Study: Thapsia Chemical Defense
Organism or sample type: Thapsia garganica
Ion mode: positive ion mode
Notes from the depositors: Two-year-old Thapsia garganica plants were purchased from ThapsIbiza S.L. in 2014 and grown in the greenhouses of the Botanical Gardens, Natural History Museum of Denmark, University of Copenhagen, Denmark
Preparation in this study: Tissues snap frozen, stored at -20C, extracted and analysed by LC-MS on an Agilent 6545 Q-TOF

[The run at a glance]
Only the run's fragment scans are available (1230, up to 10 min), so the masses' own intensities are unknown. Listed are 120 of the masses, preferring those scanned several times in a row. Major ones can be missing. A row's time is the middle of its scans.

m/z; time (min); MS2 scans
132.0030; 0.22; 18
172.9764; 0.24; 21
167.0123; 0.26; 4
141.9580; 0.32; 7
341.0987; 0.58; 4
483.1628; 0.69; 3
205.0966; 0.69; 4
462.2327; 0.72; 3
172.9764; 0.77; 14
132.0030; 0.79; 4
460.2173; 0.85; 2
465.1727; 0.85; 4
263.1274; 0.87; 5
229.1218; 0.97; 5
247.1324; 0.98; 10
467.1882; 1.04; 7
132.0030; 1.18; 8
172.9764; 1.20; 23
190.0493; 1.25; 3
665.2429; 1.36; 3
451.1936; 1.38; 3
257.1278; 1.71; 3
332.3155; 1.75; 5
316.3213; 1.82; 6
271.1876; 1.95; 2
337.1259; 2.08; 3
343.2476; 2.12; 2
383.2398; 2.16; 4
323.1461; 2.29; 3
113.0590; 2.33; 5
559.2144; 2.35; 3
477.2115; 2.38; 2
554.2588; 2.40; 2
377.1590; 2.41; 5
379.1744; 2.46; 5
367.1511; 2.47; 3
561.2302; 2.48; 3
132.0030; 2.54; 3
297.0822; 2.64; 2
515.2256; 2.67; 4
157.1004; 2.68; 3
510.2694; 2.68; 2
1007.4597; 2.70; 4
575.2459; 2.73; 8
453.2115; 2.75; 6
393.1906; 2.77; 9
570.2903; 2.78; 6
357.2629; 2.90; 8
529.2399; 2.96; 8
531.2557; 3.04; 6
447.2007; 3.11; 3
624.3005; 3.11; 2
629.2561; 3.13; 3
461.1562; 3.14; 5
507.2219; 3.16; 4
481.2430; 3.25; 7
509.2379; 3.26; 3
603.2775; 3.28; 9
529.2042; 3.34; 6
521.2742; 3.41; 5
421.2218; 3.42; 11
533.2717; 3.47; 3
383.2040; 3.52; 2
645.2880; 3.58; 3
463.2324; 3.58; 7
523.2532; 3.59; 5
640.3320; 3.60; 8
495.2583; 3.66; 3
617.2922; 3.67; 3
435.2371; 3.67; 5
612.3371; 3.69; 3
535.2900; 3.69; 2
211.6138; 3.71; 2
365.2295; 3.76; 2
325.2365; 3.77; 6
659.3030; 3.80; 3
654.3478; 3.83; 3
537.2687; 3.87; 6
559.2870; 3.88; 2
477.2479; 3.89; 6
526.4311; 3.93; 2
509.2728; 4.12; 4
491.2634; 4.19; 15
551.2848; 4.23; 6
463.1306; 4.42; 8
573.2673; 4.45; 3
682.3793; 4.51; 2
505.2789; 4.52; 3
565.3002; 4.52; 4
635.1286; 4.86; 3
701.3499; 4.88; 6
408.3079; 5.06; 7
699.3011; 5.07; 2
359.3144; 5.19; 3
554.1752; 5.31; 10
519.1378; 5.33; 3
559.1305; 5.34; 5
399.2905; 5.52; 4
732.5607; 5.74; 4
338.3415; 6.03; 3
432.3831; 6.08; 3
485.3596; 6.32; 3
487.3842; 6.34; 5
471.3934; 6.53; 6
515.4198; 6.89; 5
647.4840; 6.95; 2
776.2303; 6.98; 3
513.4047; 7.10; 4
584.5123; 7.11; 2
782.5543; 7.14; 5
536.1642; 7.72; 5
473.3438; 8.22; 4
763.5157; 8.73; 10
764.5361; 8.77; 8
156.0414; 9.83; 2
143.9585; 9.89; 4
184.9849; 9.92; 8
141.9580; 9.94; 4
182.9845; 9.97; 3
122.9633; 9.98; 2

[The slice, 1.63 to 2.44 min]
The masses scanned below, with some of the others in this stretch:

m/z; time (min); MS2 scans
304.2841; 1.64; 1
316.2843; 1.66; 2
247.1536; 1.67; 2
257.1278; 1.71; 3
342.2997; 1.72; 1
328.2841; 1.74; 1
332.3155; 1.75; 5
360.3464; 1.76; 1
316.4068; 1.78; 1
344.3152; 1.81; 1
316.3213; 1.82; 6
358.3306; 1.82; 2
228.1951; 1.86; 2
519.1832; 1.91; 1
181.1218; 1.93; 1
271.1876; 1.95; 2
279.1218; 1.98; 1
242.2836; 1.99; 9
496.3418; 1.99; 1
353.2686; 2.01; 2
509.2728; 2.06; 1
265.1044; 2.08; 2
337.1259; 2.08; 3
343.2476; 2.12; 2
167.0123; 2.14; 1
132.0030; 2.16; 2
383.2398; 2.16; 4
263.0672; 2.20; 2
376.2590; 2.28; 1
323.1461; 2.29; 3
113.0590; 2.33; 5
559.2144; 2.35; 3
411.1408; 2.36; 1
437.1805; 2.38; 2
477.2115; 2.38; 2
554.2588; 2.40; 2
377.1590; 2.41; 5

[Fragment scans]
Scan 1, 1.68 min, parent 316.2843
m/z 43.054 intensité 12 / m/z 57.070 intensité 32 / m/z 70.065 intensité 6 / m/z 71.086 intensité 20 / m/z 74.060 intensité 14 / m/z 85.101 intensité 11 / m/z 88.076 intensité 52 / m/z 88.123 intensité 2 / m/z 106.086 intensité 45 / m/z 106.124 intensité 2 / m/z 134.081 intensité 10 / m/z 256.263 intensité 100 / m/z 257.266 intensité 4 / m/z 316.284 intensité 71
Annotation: The ion is C18H38NO3+. Confidence 1.00.
Peak formulas, by exact mass: 43.054: C3H7+; 57.070: C4H9+; 70.065: C4H8N+; 71.086: C5H11+; 74.060: C3H8NO+; 85.101: C6H13+; 88.076: C4H10NO+; 106.086: C4H12NO2+; 134.081: C5H12NO3+; 256.263: C16H34NO+ (C2H4O2 lost); 316.284: precursor
Chance of each structure for C18H37NO3 [M+H]+: N,N-bis(2-hydroxyethyl)tetradecanamide, CCCCCCCCCCCCCC(=O)N(CCO)CCO 0.25; none of these 0.75

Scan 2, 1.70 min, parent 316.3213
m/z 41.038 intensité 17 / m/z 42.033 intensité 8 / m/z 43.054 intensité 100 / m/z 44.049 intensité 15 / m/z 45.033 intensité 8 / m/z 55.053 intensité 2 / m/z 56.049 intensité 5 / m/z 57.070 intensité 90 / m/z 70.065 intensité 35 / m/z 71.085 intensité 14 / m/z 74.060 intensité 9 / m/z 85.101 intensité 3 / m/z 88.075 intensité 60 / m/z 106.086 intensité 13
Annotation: C19H42NO2+; most likely C19H41NO2 as [M+H]+. No structure assigned. Confidence 0.94. Likely class: Organonitrogen compounds.
Peak formulas, by exact mass: 41.038: C3H5+; 42.033: C2H4N+; 43.054: C3H7+; 44.049: C2H6N+; 45.033: C2H5O+; 56.049: C3H6N+; 57.070: C4H9+; 70.065: C4H8N+; 71.085: C5H11+; 74.060: C3H8NO+; 88.075: C4H10NO+; 106.086: C4H12NO2+
Chance of each structure for C19H41NO2 [M+H]+: 2-[2-hydroxyethyl(pentadecyl)amino]ethanol, CCCCCCCCCCCCCCCN(CCO)CCO 0.44; 2-[2-hydroxyethyl(13-methyltetradecyl)amino]ethanol, CC(C)CCCCCCCCCCCCN(CCO)CCO 0.04; none of these 0.52

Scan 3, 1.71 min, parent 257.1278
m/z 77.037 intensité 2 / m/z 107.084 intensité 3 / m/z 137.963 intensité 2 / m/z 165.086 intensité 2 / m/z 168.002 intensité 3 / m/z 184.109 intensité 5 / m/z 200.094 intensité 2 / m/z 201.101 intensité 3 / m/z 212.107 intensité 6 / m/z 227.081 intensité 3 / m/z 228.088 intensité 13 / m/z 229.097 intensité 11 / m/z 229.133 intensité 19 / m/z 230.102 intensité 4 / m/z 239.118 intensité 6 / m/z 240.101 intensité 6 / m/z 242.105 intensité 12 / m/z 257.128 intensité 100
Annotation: The ion is C15H17N2O2+. Confidence 1.00.
Peak formulas, by exact mass: 107.084: C8H11+; 200.094: C12H12N2O+•; 201.101: C12H13N2O+ (C3H4O lost); 212.107: C14H14NO+ (CH3NO lost); 227.081: C13H11N2O2+ (C2H6 lost); 228.088: C13H12N2O2+•; 229.097: C13H13N2O2+ (C2H4 lost); 229.133: C14H17N2O+ (CO lost); 239.118: C15H15N2O+ (H2O lost); 240.101: C15H14NO2+ (NH3 lost); 242.105: C14H14N2O2+•; 257.128: precursor

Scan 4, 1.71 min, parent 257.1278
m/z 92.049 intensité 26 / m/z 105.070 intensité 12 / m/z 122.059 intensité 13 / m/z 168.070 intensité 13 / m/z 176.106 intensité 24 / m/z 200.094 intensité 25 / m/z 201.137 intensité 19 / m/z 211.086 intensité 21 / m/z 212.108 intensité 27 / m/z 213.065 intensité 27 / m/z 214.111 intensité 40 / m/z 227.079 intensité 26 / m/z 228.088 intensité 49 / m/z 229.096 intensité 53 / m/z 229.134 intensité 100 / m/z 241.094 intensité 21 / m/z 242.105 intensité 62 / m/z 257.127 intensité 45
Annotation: The ion is C15H17N2O2+. Confidence 1.00.
Peak formulas, by exact mass: 92.049: C6H6N+; 105.070: C8H9+; 122.059: C7H8NO+; 176.106: C11H14NO+ (C4H3NO lost); 200.094: C12H12N2O+•; 201.137: C13H17N2+ (C2O2 lost); 211.086: C13H11N2O+ (C2H6O lost); 213.065: C12H9N2O2+ (C3H8 lost); 227.079: C13H11N2O2+ (C2H6 lost); 228.088: C13H12N2O2+•; 229.096: C13H13N2O2+ (C2H4 lost); 229.134: C14H17N2O+ (CO lost); 242.105: C14H14N2O2+•; 257.127: precursor

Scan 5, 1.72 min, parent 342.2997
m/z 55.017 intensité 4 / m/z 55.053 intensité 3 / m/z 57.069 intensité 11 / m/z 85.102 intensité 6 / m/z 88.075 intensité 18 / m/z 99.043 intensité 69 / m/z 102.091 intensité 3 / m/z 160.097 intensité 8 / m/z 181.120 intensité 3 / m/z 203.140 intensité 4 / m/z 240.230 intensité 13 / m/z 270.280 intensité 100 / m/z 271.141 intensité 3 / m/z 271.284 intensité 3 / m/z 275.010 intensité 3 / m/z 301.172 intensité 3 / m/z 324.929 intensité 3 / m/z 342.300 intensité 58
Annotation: The ion is C20H40NO3+. Confidence 0.91.
Peak formulas, by exact mass: 55.017: C3H3O+; 57.069: C4H9+; 85.102: C6H13+; 88.075: C4H10NO+; 99.043: C5H7O2+; 160.097: C7H14NO3+; 240.230: C15H30NO+; 270.280: C17H36NO+ (C3H4O2 lost); 342.300: precursor

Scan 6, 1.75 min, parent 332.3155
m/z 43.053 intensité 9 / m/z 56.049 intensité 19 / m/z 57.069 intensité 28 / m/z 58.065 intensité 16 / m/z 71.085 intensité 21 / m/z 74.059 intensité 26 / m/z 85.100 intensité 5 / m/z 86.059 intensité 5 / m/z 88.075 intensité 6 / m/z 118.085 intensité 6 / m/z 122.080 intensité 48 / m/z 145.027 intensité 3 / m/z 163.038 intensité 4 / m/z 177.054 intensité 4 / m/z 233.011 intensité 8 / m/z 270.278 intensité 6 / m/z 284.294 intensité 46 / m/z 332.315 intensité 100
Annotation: The ion is C19H42NO3+. Confidence 0.95. Likely class: Organonitrogen compounds.
Peak formulas, by exact mass: 43.053: C3H7+; 56.049: C3H6N+; 57.069: C4H9+; 58.065: C3H8N+; 71.085: C5H11+; 74.059: C3H8NO+; 85.100: C6H13+; 86.059: C4H8NO+; 88.075: C4H10NO+; 118.085: C5H12NO2+; 122.080: C4H12NO3+; 270.278: C17H36NO+ (C2H6O2 lost); 284.294: C18H38NO+ (CH4O2 lost); 332.315: precursor
Chance of each structure for C19H42NO3 [M]+: CCCCCCCCCCCCCCC[N+](O)(CCO)CCO (in silico) 0.15; none of these 0.85

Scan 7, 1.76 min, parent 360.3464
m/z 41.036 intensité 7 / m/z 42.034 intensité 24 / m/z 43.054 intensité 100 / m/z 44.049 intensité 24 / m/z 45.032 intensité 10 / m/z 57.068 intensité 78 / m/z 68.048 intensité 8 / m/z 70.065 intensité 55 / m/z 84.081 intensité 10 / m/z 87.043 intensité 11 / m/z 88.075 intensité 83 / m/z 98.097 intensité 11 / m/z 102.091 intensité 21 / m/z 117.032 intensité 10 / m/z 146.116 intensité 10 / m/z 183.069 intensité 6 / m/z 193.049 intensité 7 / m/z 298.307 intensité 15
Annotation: The ion is C21H46NO3+. Confidence 0.96.
Peak formulas, by exact mass: 42.034: C2H4N+; 43.054: C3H7+; 44.049: C2H6N+; 45.032: C2H5O+; 68.048: C4H6N+; 70.065: C4H8N+; 84.081: C5H10N+; 87.043: C4H7O2+; 88.075: C4H10NO+; 98.097: C6H12N+; 102.091: C5H12NO+; 146.116: C7H16NO2+; 298.307: C19H40NO+ (C2H6O2 lost)
Chance of each structure for C21H46NO3 [M]+: CCCCCCCCCCCCCCC[N+](CCO)(CCO)CCO (in silico) 0.15; none of these 0.85

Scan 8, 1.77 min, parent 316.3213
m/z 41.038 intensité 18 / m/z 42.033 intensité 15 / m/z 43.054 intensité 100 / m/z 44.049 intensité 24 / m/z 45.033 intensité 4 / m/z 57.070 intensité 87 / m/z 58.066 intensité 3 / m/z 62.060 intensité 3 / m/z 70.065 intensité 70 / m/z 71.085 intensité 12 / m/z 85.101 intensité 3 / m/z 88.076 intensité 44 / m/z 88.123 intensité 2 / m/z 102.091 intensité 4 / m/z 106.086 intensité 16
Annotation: C19H42NO2+; most likely C19H41NO2 as [M+H]+. No structure assigned. Confidence 0.94. Likely class: Organonitrogen compounds.
Peak formulas, by exact mass: 41.038: C3H5+; 42.033: C2H4N+; 43.054: C3H7+; 44.049: C2H6N+; 45.033: C2H5O+; 57.070: C4H9+; 70.065: C4H8N+; 71.085: C5H11+; 88.076: C4H10NO+; 102.091: C5H12NO+; 106.086: C4H12NO2+
Chance of each structure for C19H41NO2 [M+H]+: 2-[2-hydroxyethyl(pentadecyl)amino]ethanol, CCCCCCCCCCCCCCCN(CCO)CCO 0.44; 2-[2-hydroxyethyl(13-methyltetradecyl)amino]ethanol, CC(C)CCCCCCCCCCCCN(CCO)CCO 0.04; none of these 0.52

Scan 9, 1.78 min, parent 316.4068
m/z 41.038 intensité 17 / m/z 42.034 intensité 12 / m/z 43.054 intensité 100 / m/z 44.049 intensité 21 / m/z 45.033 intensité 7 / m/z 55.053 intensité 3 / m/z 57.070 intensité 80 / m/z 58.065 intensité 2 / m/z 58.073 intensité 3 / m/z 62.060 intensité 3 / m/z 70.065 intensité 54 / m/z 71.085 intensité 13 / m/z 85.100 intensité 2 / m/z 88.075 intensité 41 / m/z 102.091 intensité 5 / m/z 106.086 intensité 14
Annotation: Fragments with one fitting formula: 106.086 C4H12NO2+, 88.075 C4H10NO+, 71.085 C5H11+, 70.065 C4H8N+, 57.070 C4H9+, 45.033 C2H5O+, 44.049 C2H6N+, 43.054 C3H7+, 42.034 C2H4N+, 41.038 C3H5+.

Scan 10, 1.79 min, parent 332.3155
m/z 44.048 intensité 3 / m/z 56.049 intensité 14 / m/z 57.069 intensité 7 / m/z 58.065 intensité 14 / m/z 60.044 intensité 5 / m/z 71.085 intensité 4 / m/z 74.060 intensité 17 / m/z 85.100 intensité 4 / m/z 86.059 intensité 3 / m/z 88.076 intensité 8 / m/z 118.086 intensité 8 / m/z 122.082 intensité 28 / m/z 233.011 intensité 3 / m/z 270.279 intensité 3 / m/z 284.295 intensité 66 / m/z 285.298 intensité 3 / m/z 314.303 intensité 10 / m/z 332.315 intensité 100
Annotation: The ion is C19H42NO3+. Confidence 0.97. Likely class: Organonitrogen compounds.
Peak formulas, by exact mass: 44.048: C2H6N+; 56.049: C3H6N+; 57.069: C4H9+; 58.065: C3H8N+; 60.044: C2H6NO+; 71.085: C5H11+; 74.060: C3H8NO+; 85.100: C6H13+; 86.059: C4H8NO+; 88.076: C4H10NO+; 118.086: C5H12NO2+; 122.082: C4H12NO3+; 270.279: C17H36NO+ (C2H6O2 lost); 284.295: C18H38NO+ (CH4O2 lost); 314.303: C19H40NO2+ (H2O lost); 332.315: precursor

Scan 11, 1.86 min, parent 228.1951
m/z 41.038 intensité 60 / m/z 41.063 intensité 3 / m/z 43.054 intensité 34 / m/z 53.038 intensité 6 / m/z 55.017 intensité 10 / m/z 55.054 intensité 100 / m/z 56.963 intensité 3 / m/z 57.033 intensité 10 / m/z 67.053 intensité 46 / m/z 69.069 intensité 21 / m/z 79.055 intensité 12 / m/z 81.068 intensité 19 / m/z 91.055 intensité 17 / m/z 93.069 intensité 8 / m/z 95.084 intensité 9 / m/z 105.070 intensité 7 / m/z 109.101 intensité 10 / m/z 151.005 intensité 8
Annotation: The ion is C13H26NO2+. Confidence 0.99.
Peak formulas, by exact mass: 41.038: C3H5+; 43.054: C3H7+; 53.038: C4H5+; 55.017: C3H3O+; 55.054: C4H7+; 57.033: C3H5O+; 67.053: C5H7+; 69.069: C5H9+; 91.055: C7H7+; 93.069: C7H9+; 95.084: C7H11+; 105.070: C8H9+; 109.101: C8H13+

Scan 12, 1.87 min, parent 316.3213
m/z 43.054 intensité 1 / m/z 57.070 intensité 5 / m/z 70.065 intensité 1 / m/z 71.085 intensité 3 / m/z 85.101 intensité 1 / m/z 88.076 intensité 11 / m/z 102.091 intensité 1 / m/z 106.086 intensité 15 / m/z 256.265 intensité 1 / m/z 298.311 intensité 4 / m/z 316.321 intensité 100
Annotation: The ion is C19H42NO2+. Confidence 1.00.
Peak formulas, by exact mass: 43.054: C3H7+; 57.070: C4H9+; 71.085: C5H11+; 85.101: C6H13+; 298.311: C19H40NO+ (H2O lost); 316.321: precursor

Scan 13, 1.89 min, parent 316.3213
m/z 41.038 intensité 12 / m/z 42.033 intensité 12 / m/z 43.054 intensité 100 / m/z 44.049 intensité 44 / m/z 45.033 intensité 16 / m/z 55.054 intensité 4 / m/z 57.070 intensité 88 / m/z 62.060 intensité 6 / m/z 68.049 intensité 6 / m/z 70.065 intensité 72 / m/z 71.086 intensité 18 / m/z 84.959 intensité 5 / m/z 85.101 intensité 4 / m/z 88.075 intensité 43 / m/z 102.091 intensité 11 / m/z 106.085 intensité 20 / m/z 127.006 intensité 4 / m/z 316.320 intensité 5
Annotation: C19H42NO2+; most likely C19H41NO2 as [M+H]+. No structure assigned. Confidence 0.94. Likely class: Organonitrogen compounds.
Peak formulas, by exact mass: 41.038: C3H5+; 42.033: C2H4N+; 43.054: C3H7+; 44.049: C2H6N+; 45.033: C2H5O+; 57.070: C4H9+; 62.060: C2H8NO+; 68.049: C4H6N+; 70.065: C4H8N+; 71.086: C5H11+; 88.075: C4H10NO+; 102.091: C5H12NO+; 106.085: C4H12NO2+; 316.320: precursor
Chance of each structure for C19H41NO2 [M+H]+: 2-[2-hydroxyethyl(pentadecyl)amino]ethanol, CCCCCCCCCCCCCCCN(CCO)CCO 0.44; 2-[2-hydroxyethyl(13-methyltetradecyl)amino]ethanol, CC(C)CCCCCCCCCCCCN(CCO)CCO 0.04; none of these 0.52

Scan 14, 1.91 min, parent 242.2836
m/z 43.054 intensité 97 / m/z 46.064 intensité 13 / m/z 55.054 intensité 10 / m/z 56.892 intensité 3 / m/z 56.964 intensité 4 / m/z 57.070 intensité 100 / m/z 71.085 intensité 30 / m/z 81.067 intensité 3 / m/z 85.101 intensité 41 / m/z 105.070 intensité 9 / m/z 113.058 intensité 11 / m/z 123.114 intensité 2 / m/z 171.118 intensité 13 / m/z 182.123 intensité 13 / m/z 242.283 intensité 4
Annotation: The ion is C16H36N+. Confidence 1.00. Likely class: Organonitrogen compounds.
Peak formulas, by exact mass: 43.054: C3H7+; 46.064: C2H8N+; 55.054: C4H7+; 57.070: C4H9+; 71.085: C5H11+; 85.101: C6H13+; 242.283: precursor

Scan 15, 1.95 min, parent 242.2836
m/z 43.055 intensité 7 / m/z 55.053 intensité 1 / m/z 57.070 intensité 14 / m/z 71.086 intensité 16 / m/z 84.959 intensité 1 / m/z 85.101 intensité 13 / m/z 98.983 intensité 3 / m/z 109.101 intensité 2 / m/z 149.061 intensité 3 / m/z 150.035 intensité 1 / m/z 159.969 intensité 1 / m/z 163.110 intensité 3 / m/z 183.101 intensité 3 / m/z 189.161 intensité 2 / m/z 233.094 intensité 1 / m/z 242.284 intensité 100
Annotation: The ion is C16H36N+. Confidence 1.00.
Peak formulas, by exact mass: 43.055: C3H7+; 55.053: C4H7+; 57.070: C4H9+; 71.086: C5H11+; 85.101: C6H13+; 242.284: precursor

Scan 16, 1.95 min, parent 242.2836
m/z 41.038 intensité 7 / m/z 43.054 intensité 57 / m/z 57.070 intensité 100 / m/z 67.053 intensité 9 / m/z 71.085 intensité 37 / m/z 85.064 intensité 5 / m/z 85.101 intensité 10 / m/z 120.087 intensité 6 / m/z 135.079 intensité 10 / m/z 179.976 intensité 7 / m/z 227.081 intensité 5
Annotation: The ion is C16H36N+. Confidence 1.00. Likely class: Organonitrogen compounds.
Peak formulas, by exact mass: 41.038: C3H5+; 43.054: C3H7+; 57.070: C4H9+; 71.085: C5H11+; 85.101: C6H13+

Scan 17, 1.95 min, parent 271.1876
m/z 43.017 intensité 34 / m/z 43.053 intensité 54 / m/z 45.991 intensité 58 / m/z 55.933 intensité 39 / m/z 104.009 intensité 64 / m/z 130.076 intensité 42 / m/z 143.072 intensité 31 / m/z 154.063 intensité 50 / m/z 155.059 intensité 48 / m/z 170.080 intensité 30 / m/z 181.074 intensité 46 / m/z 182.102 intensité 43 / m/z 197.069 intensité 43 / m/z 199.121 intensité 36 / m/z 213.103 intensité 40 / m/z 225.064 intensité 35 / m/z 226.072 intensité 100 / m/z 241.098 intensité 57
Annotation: Fragments with one fitting formula: 43.053 C3H7+, 43.017 C2H3O+.

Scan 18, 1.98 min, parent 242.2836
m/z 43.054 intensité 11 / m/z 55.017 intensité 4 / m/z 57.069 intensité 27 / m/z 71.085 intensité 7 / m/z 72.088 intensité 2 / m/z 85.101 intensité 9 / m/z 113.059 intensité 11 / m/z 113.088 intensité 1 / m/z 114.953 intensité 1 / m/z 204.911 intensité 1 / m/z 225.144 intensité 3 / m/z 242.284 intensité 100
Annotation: The ion is C16H36N+. Confidence 1.00. Likely class: Organonitrogen compounds.
Peak formulas, by exact mass: 43.054: C3H7+; 57.069: C4H9+; 71.085: C5H11+; 85.101: C6H13+; 242.284: precursor

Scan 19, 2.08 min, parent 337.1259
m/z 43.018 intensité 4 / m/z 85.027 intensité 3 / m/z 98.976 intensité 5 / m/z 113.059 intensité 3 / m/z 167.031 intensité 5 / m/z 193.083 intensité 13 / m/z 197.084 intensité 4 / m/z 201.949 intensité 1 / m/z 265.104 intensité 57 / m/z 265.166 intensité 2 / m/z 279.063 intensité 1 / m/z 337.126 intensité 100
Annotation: C15H22NaO7+; most likely C15H22O7 as [M+Na]+. No structure assigned. Confidence 0.94.
Peak formulas, by exact mass: 43.018: C2H3O+; 85.027: C2H6NaO2+; 113.059: C6H9O2+; 167.031: C6H8NaO4+; 193.083: C9H14NaO3+; 265.104: C12H18NaO5+ (C3H4O2 lost); 337.126: precursor

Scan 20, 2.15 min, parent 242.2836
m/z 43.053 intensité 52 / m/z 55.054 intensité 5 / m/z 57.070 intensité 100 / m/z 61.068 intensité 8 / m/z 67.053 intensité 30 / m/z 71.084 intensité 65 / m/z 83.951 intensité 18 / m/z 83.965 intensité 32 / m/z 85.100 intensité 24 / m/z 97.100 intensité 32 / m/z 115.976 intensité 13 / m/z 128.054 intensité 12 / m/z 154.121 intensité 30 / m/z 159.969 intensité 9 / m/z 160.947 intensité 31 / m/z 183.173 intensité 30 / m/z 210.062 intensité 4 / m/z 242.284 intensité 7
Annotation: The ion is C16H36N+. Confidence 1.00. Likely class: Organonitrogen compounds.
Peak formulas, by exact mass: 43.053: C3H7+; 55.054: C4H7+; 57.070: C4H9+; 71.084: C5H11+; 85.100: C6H13+; 97.100: C7H13+; 242.284: precursor

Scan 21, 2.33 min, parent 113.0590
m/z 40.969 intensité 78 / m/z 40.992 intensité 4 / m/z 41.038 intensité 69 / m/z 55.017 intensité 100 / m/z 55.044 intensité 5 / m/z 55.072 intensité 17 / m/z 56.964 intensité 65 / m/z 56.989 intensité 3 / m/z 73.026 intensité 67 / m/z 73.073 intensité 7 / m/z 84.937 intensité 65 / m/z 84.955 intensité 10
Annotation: The ion is C6H9O2+. This scan alone may not settle the call. Some main peaks are unassigned, so the spectrum may be mixed.

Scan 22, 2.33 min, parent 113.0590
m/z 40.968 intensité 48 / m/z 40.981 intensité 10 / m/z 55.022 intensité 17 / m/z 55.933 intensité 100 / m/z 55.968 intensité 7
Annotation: Tentative composition C6H9O2+. This scan alone may not settle the call. Some main peaks are unassigned, so the spectrum may be mixed.

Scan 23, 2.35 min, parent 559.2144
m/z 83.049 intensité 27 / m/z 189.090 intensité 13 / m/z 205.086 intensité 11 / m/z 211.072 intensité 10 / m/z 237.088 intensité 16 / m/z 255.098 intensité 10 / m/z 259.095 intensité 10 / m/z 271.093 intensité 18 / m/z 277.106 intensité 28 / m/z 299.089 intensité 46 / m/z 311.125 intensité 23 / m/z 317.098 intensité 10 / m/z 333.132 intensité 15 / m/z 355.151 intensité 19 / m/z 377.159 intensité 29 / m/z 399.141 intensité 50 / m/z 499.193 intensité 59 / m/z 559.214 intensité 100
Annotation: C27H36NaO11+; most likely C27H36O11 as [M+Na]+. No structure assigned. Confidence 0.99. Likely class: Carboxylic acids and derivatives.
Peak formulas, by exact mass: 83.049: C5H7O+; 189.090: C12H13O2+; 205.086: C12H13O3+; 211.072: C12H12NaO2+; 237.088: C14H14NaO2+; 255.098: C14H16NaO3+; 271.093: C14H16NaO4+; 277.106: C15H17O5+; 311.125: C17H20NaO4+; 317.098: C15H18NaO6+; 499.193: C25H32NaO9+ (C2H4O2 lost); 559.214: precursor

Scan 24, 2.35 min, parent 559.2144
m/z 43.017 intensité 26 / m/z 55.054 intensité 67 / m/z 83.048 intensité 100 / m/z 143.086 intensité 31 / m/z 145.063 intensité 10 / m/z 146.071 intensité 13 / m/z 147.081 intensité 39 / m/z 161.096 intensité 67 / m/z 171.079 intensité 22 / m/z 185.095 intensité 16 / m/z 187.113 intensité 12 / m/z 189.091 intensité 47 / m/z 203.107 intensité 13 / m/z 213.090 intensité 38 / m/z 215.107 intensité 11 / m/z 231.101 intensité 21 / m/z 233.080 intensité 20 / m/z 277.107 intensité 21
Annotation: C27H36NaO11+; most likely C27H36O11 as [M+Na]+. No structure assigned. Confidence 0.76.
Peak formulas, by exact mass: 43.017: C2H3O+; 55.054: C4H7+; 83.048: C5H7O+; 143.086: C11H11+; 145.063: C10H9O+; 147.081: C10H11O+; 161.096: C11H13O+; 171.079: C12H11O+; 185.095: C13H13O+; 187.113: C13H15O+; 189.091: C12H13O2+; 203.107: C13H15O2+; 213.090: C14H13O2+; 215.107: C14H15O2+; 231.101: C14H15O3+; 233.080: C13H13O4+; 277.107: C15H17O5+

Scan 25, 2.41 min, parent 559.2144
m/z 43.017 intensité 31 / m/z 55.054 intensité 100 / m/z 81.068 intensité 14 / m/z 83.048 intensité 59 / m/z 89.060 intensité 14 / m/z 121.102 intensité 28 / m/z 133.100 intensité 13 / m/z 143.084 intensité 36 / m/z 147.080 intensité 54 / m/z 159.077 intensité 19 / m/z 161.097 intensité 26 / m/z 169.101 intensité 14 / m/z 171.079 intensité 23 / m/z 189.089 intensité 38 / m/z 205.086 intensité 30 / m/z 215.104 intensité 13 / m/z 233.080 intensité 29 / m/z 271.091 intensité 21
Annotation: C27H36NaO11+; most likely C27H36O11 as [M+Na]+. No structure assigned. Confidence 0.73.
Peak formulas, by exact mass: 43.017: C2H3O+; 55.054: C4H7+; 83.048: C5H7O+; 89.060: C4H9O2+; 121.102: C9H13+; 133.100: C10H13+; 143.084: C11H11+; 147.080: C10H11O+; 159.077: C9H12NaO+; 161.097: C11H13O+; 169.101: C13H13+; 171.079: C12H11O+; 205.086: C12H13O3+; 215.104: C12H16NaO2+; 233.080: C13H13O4+; 271.091: C14H16NaO4+

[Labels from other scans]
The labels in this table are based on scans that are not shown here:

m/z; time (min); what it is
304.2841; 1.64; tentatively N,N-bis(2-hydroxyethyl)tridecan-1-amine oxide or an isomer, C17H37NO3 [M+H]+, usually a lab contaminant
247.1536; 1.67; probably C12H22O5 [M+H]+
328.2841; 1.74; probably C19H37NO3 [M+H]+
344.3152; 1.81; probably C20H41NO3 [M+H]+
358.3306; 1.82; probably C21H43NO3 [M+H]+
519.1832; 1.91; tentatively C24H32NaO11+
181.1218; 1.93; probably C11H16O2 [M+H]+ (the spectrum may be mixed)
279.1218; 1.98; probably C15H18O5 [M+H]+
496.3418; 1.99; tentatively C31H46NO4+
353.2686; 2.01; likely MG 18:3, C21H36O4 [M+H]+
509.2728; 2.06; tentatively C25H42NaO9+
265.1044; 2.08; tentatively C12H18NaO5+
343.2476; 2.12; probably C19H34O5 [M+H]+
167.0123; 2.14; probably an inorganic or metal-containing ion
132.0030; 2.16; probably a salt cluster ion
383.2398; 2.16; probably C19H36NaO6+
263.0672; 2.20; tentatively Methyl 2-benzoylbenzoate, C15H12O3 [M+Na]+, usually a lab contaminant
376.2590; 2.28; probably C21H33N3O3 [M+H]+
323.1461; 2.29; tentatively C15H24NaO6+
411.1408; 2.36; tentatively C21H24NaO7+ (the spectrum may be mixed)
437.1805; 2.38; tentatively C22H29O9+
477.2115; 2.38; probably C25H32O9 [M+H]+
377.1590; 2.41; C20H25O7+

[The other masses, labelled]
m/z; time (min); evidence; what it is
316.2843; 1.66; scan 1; C18H38NO3+
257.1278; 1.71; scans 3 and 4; C15H17N2O2+
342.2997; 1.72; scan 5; C20H40NO3+
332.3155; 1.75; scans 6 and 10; C19H42NO3+
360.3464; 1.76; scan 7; C21H46NO3+
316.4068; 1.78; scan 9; unlabelled
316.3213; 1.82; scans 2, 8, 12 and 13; probably C19H41NO2 [M+H]+
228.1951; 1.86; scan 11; C13H26NO2+
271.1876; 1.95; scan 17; unlabelled
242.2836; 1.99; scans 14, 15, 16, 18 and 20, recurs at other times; C16H36N+ (perhaps background, or a peak's tail)
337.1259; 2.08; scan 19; probably C15H22O7 [M+Na]+
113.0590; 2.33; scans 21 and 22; probably C6H9O2+ (the spectrum may be mixed)
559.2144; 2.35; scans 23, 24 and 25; probably C27H36O11 [M+Na]+
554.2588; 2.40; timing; probably [M+NH4]+ of the molecule that gives 559.2144 (C27H36O11)

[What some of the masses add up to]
- At 2.35 min, 2 masses probably come from one molecule, C27H36O11: 559.2144 [M+Na]+ and 554.2588 [M+NH4]+.